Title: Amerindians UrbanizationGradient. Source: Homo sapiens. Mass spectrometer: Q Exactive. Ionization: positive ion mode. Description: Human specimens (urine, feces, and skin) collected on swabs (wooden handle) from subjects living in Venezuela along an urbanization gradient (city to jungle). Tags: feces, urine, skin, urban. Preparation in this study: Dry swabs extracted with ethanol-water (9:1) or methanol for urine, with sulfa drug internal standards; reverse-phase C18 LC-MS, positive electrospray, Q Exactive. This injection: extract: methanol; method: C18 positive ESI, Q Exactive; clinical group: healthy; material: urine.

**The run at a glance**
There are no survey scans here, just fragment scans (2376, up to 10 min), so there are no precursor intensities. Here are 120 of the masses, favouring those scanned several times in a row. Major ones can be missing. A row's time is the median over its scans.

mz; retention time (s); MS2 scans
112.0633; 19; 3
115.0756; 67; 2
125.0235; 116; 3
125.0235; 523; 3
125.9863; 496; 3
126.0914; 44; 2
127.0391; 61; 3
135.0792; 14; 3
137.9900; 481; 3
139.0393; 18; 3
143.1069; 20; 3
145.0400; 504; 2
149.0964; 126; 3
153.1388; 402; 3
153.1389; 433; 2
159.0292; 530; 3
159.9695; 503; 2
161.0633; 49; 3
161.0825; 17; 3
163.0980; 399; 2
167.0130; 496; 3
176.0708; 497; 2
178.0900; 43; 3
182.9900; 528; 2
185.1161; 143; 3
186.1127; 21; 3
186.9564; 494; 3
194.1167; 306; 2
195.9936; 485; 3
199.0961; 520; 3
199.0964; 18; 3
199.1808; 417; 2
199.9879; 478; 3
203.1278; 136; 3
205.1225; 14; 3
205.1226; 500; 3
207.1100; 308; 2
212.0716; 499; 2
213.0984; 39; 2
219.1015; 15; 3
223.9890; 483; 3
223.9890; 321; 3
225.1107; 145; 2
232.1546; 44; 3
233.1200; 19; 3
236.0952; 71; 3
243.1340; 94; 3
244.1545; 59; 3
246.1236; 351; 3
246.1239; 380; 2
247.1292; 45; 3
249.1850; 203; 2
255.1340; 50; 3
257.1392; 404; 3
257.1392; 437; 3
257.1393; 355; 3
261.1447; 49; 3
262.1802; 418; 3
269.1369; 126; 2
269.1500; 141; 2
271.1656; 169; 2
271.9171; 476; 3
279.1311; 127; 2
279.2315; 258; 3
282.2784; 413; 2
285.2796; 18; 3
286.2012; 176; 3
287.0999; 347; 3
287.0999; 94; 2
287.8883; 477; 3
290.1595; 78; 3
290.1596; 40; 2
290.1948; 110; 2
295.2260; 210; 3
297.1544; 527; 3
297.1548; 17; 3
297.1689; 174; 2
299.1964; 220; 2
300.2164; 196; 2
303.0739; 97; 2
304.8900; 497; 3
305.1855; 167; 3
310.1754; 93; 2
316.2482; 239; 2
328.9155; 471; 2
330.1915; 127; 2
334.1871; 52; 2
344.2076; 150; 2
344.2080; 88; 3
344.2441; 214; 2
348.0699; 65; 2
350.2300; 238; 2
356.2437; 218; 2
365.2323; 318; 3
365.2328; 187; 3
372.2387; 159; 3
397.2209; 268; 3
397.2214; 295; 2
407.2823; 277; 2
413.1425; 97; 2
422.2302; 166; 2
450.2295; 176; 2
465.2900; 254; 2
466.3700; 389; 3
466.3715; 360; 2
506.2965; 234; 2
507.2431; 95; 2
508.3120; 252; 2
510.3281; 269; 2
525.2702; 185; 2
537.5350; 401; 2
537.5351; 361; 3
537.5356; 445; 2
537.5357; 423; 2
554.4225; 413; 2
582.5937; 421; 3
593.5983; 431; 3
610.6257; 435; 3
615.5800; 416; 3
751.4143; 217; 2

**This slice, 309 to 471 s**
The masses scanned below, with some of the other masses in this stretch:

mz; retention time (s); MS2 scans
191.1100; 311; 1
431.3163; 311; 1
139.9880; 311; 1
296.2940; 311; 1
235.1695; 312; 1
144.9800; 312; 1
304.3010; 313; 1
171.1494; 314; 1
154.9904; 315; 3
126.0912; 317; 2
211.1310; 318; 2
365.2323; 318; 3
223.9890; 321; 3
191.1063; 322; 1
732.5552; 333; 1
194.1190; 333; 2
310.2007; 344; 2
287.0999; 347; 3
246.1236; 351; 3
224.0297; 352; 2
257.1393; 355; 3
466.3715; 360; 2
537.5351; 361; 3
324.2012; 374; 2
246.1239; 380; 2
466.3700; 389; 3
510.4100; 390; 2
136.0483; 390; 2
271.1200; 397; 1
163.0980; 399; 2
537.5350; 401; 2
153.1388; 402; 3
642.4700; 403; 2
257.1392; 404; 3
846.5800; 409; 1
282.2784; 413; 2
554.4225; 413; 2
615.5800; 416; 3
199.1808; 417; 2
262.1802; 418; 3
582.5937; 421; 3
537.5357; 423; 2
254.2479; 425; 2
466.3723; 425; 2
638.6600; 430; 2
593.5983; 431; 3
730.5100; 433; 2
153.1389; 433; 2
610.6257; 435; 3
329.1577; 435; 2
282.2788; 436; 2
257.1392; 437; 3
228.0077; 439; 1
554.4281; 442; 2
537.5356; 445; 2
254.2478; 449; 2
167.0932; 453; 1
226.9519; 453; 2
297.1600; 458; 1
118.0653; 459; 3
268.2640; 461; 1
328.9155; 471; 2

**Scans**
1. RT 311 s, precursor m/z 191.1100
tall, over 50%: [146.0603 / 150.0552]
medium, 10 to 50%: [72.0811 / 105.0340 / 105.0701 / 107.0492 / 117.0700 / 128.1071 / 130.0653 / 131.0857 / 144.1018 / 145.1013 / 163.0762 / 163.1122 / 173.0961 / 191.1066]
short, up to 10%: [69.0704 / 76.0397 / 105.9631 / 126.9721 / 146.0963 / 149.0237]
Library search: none. No formula scored well. Fragments with one fitting formula: 69.0704 C5H9+.

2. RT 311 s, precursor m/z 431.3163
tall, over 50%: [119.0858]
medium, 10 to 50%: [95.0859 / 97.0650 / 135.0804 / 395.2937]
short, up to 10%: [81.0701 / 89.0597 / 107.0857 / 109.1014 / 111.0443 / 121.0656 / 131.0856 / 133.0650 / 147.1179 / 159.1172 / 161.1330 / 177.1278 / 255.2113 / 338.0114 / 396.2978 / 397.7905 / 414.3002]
Likely CC(CCCC(C)C1CCC2C3C(O)CC4=CC(=O)CCC4(C)C3CCC12C)C(=O)O or a close isomer (C27H42O4, [M+H]+). Estimated probability 0.76. Likely class: Steroids and steroid derivatives.
Possible structures for C27H42O4 [M+H]+ (probability): CC(CCCC(C)C1CCC2C3C(O)CC4=CC(=O)CCC4(C)C3CCC12C)C(=O)O, p=0.49 | none of these, p=0.51
Fragment ions: m/z 81.0701 C6H9+ | m/z 95.0859 C7H11+ | m/z 97.0650 C6H9O+ | m/z 107.0857 C8H11+ | m/z 109.1014 C8H13+ | m/z 111.0443 C6H7O2+ | m/z 119.0858 C9H11+ | m/z 121.0656 C8H9O+ | m/z 131.0856 C10H11+ | m/z 133.0650 C9H9O+ | m/z 135.0804 C9H11O+ | m/z 147.1179 C11H15+ | m/z 159.1172 C12H15+ | m/z 161.1330 C12H17+ | m/z 177.1278 C12H17O+ | m/z 255.2113 C19H27+ | m/z 395.2937 C27H39O2+ loss of 2 H2O

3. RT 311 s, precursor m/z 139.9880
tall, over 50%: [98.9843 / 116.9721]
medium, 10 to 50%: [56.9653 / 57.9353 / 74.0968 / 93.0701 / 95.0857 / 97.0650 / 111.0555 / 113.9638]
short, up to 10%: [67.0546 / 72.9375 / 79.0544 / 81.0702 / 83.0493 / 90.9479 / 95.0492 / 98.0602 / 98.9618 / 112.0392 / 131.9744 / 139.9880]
Reads as inorganic or metal-containing ion. This scan alone may not settle the call. Estimated probability 0.78.

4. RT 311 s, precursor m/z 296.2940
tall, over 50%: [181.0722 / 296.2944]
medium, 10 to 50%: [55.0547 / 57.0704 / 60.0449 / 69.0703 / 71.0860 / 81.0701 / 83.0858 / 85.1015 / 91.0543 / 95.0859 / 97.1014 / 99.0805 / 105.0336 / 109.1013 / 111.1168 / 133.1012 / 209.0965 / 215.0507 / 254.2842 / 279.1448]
Ion formula C19H38NO+; adduct and structure open. Estimated probability 0.98.
Fragment ions: m/z 55.0547 C4H7+ | m/z 57.0704 C4H9+ | m/z 60.0449 C2H6NO+ | m/z 69.0703 C5H9+ | m/z 71.0860 C5H11+ | m/z 81.0701 C6H9+ | m/z 83.0858 C6H11+ | m/z 85.1015 C6H13+ | m/z 91.0543 C7H7+ | m/z 95.0859 C7H11+ | m/z 97.1014 C7H13+ | m/z 99.0805 C6H11O+ | m/z 109.1013 C8H13+ | m/z 111.1168 C8H15+ | m/z 133.1012 C10H13+ | m/z 254.2842 C17H36N+ loss of C2H2O | m/z 296.2944 precursor

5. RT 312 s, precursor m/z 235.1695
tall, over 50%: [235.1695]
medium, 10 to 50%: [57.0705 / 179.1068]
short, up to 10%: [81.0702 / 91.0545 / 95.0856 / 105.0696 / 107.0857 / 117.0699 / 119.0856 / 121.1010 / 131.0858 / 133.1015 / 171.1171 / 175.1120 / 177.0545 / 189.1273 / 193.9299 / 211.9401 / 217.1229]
Tentatively 3,5-Ditert-butyl-4-hydroxybenzaldehyde, CC(C)(C)c1cc(C=O)cc(C(C)(C)C)c1O or a related isomer (C15H22O2, [M+H]+). Estimated probability 0.55.
Possible structures for C15H22O2 [M+H]+ (probability): 3,5-Ditert-butyl-4-hydroxybenzaldehyde, CC(C)(C)c1cc(C=O)cc(C(C)(C)C)c1O, p=0.42 | 3,5-Di-tert-butylsalicylaldehyde, CC(C)(C)c1cc(C=O)c(O)c(C(C)(C)C)c1, p=0.06 | none of these, p=0.52
Fragment ions: m/z 57.0705 C4H9+ | m/z 91.0545 C7H7+ | m/z 95.0856 C7H11+ | m/z 105.0696 C8H9+ | m/z 117.0699 C9H9+ | m/z 119.0856 C9H11+ | m/z 131.0858 C10H11+ | m/z 133.1015 C10H13+ | m/z 171.1171 C13H15+ | m/z 175.1120 C12H15O+ loss of C3H8O | m/z 179.1068 C11H15O2+ loss of C4H8 | m/z 235.1695 precursor

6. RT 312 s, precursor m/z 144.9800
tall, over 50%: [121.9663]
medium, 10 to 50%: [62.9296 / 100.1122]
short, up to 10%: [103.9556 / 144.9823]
Reads as inorganic or metal-containing ion. This scan alone may not settle the call. Estimated probability 0.74.

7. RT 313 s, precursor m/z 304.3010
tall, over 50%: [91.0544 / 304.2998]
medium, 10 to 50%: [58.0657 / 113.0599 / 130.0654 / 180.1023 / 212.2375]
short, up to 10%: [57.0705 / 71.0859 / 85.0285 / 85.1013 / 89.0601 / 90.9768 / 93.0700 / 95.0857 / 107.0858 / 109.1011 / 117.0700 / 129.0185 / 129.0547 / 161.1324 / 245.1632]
Ion formula probably C21H38N+. Estimated probability 0.90. Likely class: Benzene and substituted derivatives.
Fragment ions: m/z 57.0705 C4H9+ | m/z 58.0657 C3H8N+ | m/z 71.0859 C5H11+ | m/z 85.1013 C6H13+ | m/z 91.0544 C7H7+ | m/z 93.0700 C7H9+ | m/z 95.0857 C7H11+ | m/z 107.0858 C8H11+ | m/z 109.1011 C8H13+ | m/z 117.0700 C9H9+ | m/z 161.1324 C12H17+ | m/z 212.2375 C14H30N+ loss of C7H8 | m/z 304.2998 precursor

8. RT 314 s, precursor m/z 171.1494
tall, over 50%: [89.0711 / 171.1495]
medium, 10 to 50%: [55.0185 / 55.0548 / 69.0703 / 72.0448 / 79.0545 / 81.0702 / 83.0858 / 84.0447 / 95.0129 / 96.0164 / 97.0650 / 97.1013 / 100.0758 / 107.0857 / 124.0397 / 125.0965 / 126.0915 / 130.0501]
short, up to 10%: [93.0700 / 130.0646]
Ion C9H19N2O+, likely [M+H]+ of C9H18N2O; structure open. Estimated probability 0.72.
Fragment ions: m/z 55.0185 C3H3O+ | m/z 55.0548 C4H7+ | m/z 69.0703 C5H9+ | m/z 72.0448 C3H6NO+ loss of C6H13N | m/z 79.0545 C6H7+ | m/z 81.0702 C6H9+ loss of C3H10N2O | m/z 83.0858 C6H11+ loss of C3H8N2O | m/z 84.0447 C4H6NO+ loss of C5H13N | m/z 89.0711 C3H9N2O+ loss of C6H10 | m/z 93.0700 C7H9+ | m/z 97.0650 C6H9O+ loss of C3H10N2 | m/z 97.1013 C7H13+ loss of C2H6N2O | m/z 100.0758 C5H10NO+ loss of C4H9N | m/z 107.0857 C8H11+ | m/z 125.0965 C8H13O+ loss of CH6N2 | m/z 126.0915 C7H12NO+ loss of C2H7N | m/z 171.1495 precursor

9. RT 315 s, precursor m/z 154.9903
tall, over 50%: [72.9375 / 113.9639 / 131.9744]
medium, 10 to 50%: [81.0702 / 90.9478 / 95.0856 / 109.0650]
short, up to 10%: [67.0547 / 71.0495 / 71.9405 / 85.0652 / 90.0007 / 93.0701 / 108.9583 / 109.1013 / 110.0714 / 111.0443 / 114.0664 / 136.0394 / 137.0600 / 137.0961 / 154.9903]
Reads as inorganic or metal-containing ion. Estimated probability 0.80.

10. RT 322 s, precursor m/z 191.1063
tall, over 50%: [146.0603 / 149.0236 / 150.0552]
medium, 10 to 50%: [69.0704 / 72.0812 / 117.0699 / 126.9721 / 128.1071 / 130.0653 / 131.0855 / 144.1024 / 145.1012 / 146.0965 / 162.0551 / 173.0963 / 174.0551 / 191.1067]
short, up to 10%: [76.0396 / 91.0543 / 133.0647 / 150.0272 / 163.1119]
Ion formula probably C12H15O2+. This scan alone may not settle the call. Some main peaks are unassigned, so the spectrum may be mixed.

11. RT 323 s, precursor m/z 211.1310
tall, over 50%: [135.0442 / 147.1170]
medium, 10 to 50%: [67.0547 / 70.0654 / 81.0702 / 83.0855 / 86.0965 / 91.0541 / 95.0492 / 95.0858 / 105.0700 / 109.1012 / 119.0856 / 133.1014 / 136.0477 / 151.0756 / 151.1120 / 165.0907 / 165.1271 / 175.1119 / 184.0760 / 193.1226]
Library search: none. No formula scored well. Fragments with one fitting formula: 109.1012 C8H13+, 91.0541 C7H7+, 86.0965 C5H12N+, 83.0855 C6H11+. Commonly read as 91.0541 (benzyl or tropylium), though other structures fit.

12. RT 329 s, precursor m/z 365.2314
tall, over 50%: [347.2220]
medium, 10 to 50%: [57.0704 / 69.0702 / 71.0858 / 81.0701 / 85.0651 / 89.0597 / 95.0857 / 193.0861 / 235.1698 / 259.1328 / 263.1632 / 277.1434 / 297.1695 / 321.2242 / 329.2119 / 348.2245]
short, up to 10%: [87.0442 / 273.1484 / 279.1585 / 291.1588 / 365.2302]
Ion formula C21H33O5+; adduct and structure open. Estimated probability 1.00.
Fragment ions: m/z 57.0704 C4H9+ | m/z 69.0702 C5H9+ | m/z 71.0858 C5H11+ | m/z 81.0701 C6H9+ | m/z 85.0651 C5H9O+ | m/z 87.0442 C4H7O2+ | m/z 95.0857 C7H11+ | m/z 193.0861 C11H13O3+ | m/z 235.1698 C15H23O2+ | m/z 263.1632 C16H23O3+ | m/z 277.1434 C16H21O4+ loss of C5H12O | m/z 279.1585 C16H23O4+ loss of C5H10O | m/z 291.1588 C17H23O4+ loss of C4H10O | m/z 297.1695 C16H25O5+ loss of C5H8 | m/z 329.2119 C21H29O3+ loss of 2 H2O | m/z 347.2220 C21H31O4+ loss of H2O | m/z 365.2302 precursor

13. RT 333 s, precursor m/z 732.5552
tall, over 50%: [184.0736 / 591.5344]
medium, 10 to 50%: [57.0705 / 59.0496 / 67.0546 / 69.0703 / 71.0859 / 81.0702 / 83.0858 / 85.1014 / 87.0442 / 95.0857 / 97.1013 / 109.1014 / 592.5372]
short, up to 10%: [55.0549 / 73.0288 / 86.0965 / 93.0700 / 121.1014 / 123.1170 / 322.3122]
Ion formula C40H79NO8P+; adduct and structure open. Estimated probability 1.00. Likely class: Glycerophospholipids.
Fragment ions: m/z 55.0549 C4H7+ | m/z 57.0705 C4H9+ | m/z 59.0496 C3H7O+ | m/z 67.0546 C5H7+ | m/z 69.0703 C5H9+ | m/z 71.0859 C5H11+ | m/z 73.0288 C3H5O2+ | m/z 81.0702 C6H9+ | m/z 83.0858 C6H11+ | m/z 85.1014 C6H13+ | m/z 86.0965 C5H12N+ | m/z 87.0442 C4H7O2+ | m/z 93.0700 C7H9+ | m/z 95.0857 C7H11+ | m/z 97.1013 C7H13+ | m/z 109.1014 C8H13+ | m/z 121.1014 C9H13+ | m/z 123.1170 C9H15+ | m/z 184.0736 C5H15NO4P+ | m/z 591.5344 C38H71O4+

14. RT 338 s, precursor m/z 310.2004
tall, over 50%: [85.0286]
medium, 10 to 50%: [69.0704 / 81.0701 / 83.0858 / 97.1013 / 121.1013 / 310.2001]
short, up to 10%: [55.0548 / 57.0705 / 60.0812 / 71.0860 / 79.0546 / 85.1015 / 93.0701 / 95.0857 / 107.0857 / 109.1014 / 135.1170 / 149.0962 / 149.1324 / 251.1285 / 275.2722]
[M+H]+ of CAR 10:3, C17H27NO4 (rule-based lipid annotation).
Fragment ions: m/z 55.0548 C4H7+ | m/z 57.0705 C4H9+ | m/z 60.0812 C3H10N+ | m/z 69.0704 C5H9+ | m/z 71.0860 C5H11+ | m/z 79.0546 C6H7+ | m/z 81.0701 C6H9+ | m/z 83.0858 C6H11+ | m/z 85.0286 C4H5O2+ | m/z 85.1015 C6H13+ | m/z 93.0701 C7H9+ | m/z 95.0857 C7H11+ | m/z 97.1013 C7H13+ | m/z 107.0857 C8H11+ | m/z 109.1014 C8H13+ | m/z 121.1013 C9H13+ | m/z 135.1170 C10H15+ | m/z 149.0962 C10H13O+ | m/z 149.1324 C11H17+ | m/z 251.1285 C14H19O4+ loss of C3H9N | m/z 310.2001 precursor

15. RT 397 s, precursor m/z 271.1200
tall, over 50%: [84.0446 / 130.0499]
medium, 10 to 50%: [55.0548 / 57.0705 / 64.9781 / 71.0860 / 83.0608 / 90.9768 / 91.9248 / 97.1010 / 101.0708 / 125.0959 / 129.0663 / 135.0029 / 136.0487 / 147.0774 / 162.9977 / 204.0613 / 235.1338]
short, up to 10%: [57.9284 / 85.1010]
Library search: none. No formula scored well. Fragments with one fitting formula: 129.0663 C5H9N2O2+, 101.0708 C4H9N2O+, 97.1010 C7H13+, 85.1010 C6H13+, 84.0446 C4H6NO+, 83.0608 C4H7N2+, 71.0860 C5H11+, 57.0705 C4H9+, 55.0548 C4H7+. Commonly read as 84.0446 (glutamate or glutamine fragment), though other structures fit.

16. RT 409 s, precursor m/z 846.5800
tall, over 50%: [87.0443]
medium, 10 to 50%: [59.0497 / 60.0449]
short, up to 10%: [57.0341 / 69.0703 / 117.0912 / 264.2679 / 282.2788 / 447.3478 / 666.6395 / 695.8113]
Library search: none. No formula scored well. Fragments with one fitting formula: 117.0912 C6H13O2+, 87.0443 C4H7O2+, 60.0449 C2H6NO+, 59.0497 C3H7O+, 57.0341 C3H5O+.

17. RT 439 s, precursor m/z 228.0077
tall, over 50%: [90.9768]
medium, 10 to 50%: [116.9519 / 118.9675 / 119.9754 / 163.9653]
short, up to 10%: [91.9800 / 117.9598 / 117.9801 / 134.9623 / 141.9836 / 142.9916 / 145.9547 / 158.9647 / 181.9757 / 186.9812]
Reads as inorganic or metal-containing ion. Estimated probability 0.80.

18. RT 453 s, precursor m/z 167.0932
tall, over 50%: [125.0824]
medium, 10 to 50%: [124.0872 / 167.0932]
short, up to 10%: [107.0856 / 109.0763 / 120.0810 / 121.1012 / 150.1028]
Ion formula probably C7H11N4O+. Estimated probability 0.82.
Possible structures for C7H10N4O [M+H]+ (probability): CC(=O)Nc1nc(C)nc(C)n1 (in silico), p=0.13 | CC(=O)Nc1ncc(C)c(N)n1 (in silico), p=0.03 | none of these, p=0.84
Fragment ions: m/z 124.0872 C6H10N3+ loss of HNCO | m/z 125.0824 C5H9N4+ loss of C2H2O | m/z 167.0932 precursor

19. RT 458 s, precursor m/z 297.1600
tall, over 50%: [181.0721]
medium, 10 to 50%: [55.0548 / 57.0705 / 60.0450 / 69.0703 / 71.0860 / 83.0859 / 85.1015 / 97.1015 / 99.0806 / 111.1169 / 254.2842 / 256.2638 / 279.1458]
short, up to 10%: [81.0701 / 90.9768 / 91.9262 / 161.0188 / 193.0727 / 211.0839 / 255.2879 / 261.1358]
Ion C18H21N2O2+, likely [M+H]+ of C18H20N2O2; structure open. Estimated probability 0.73.
Fragment ions: m/z 55.0548 C4H7+ | m/z 57.0705 C4H9+ | m/z 60.0450 C2H6NO+ | m/z 69.0703 C5H9+ | m/z 71.0860 C5H11+ | m/z 81.0701 C6H9+ | m/z 83.0859 C6H11+ | m/z 85.1015 C6H13+ | m/z 97.1015 C7H13+ | m/z 99.0806 C6H11O+ | m/z 111.1169 C8H15+

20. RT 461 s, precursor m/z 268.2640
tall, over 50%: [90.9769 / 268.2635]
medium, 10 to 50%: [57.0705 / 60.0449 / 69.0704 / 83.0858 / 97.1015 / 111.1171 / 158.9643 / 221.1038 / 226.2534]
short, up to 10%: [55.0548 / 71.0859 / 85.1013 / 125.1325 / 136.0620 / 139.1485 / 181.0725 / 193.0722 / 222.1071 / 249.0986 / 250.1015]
Ion formula probably C17H34NO+.

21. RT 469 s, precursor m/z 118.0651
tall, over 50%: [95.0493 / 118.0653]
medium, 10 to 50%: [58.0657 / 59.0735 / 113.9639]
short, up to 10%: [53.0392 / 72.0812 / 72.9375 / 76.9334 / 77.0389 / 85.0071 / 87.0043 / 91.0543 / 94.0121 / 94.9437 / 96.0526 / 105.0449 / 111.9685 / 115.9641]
Ion formula probably C8H8N+.

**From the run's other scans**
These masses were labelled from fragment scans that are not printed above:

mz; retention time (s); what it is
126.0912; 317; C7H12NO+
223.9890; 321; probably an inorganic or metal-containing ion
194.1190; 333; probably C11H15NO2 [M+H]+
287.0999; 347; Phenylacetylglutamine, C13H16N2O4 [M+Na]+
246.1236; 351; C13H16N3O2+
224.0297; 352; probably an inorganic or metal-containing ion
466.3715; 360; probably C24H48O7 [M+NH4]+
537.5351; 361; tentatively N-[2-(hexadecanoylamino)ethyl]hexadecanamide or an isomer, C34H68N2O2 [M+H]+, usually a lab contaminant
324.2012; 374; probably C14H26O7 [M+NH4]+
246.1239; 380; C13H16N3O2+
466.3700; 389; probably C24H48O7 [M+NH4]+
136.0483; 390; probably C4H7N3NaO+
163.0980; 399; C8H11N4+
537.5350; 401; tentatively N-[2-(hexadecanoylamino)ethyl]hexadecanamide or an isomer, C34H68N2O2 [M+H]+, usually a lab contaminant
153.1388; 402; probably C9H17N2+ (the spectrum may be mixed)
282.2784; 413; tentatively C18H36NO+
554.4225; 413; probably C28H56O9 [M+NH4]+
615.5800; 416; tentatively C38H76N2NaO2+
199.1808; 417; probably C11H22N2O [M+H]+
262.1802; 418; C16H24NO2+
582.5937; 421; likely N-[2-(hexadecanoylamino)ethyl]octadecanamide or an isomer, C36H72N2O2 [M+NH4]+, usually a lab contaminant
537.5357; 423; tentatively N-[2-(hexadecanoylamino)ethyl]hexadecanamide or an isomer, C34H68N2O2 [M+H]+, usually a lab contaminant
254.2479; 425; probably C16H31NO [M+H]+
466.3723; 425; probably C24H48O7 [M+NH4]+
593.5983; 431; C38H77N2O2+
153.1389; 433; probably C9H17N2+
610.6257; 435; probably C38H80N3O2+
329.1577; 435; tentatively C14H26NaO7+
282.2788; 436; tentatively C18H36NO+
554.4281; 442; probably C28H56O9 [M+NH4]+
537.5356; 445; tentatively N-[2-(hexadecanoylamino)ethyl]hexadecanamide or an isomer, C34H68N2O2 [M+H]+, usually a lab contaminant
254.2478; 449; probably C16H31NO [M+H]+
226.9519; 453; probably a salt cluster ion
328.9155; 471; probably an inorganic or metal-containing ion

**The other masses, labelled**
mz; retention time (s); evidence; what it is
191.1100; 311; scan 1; unlabelled
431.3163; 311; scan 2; likely CC(CCCC(C)C1CCC2C3C(O)CC4=CC(=O)CCC4(C)C3CCC12C)C(=O)O or an isomer, C27H42O4 [M+H]+
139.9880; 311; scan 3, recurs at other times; probably an inorganic or metal-containing ion (perhaps background, or a peak's tail)
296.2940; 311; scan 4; C19H38NO+
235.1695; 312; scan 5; tentatively 3,5-Ditert-butyl-4-hydroxybenzaldehyde or an isomer, C15H22O2 [M+H]+, usually a lab contaminant
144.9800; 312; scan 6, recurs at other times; probably an inorganic or metal-containing ion (perhaps background, or a peak's tail)
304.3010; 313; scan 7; tentatively C21H38N+
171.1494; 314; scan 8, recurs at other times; probably C9H18N2O [M+H]+ (perhaps background, or a peak's tail)
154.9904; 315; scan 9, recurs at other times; probably an inorganic or metal-containing ion (perhaps background, or a peak's tail)
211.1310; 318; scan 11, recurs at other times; unlabelled (perhaps background, or a peak's tail)
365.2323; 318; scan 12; C21H33O5+
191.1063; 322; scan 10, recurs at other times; tentatively C12H15O2+ (the spectrum may be mixed) (perhaps background, or a peak's tail)
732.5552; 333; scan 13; C40H79NO8P+
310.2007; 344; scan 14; CAR 10:3, C17H27NO4 [M+H]+
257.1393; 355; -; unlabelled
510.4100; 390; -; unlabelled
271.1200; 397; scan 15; unlabelled
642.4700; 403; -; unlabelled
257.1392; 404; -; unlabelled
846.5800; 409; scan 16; unlabelled
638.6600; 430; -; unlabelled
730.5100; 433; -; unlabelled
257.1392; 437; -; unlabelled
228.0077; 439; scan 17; probably an inorganic or metal-containing ion
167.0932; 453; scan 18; tentatively C7H11N4O+
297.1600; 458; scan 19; probably C18H20N2O2 [M+H]+
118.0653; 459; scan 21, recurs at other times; tentatively C8H8N+ (perhaps background, or a peak's tail)
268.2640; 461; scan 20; tentatively C17H34NO+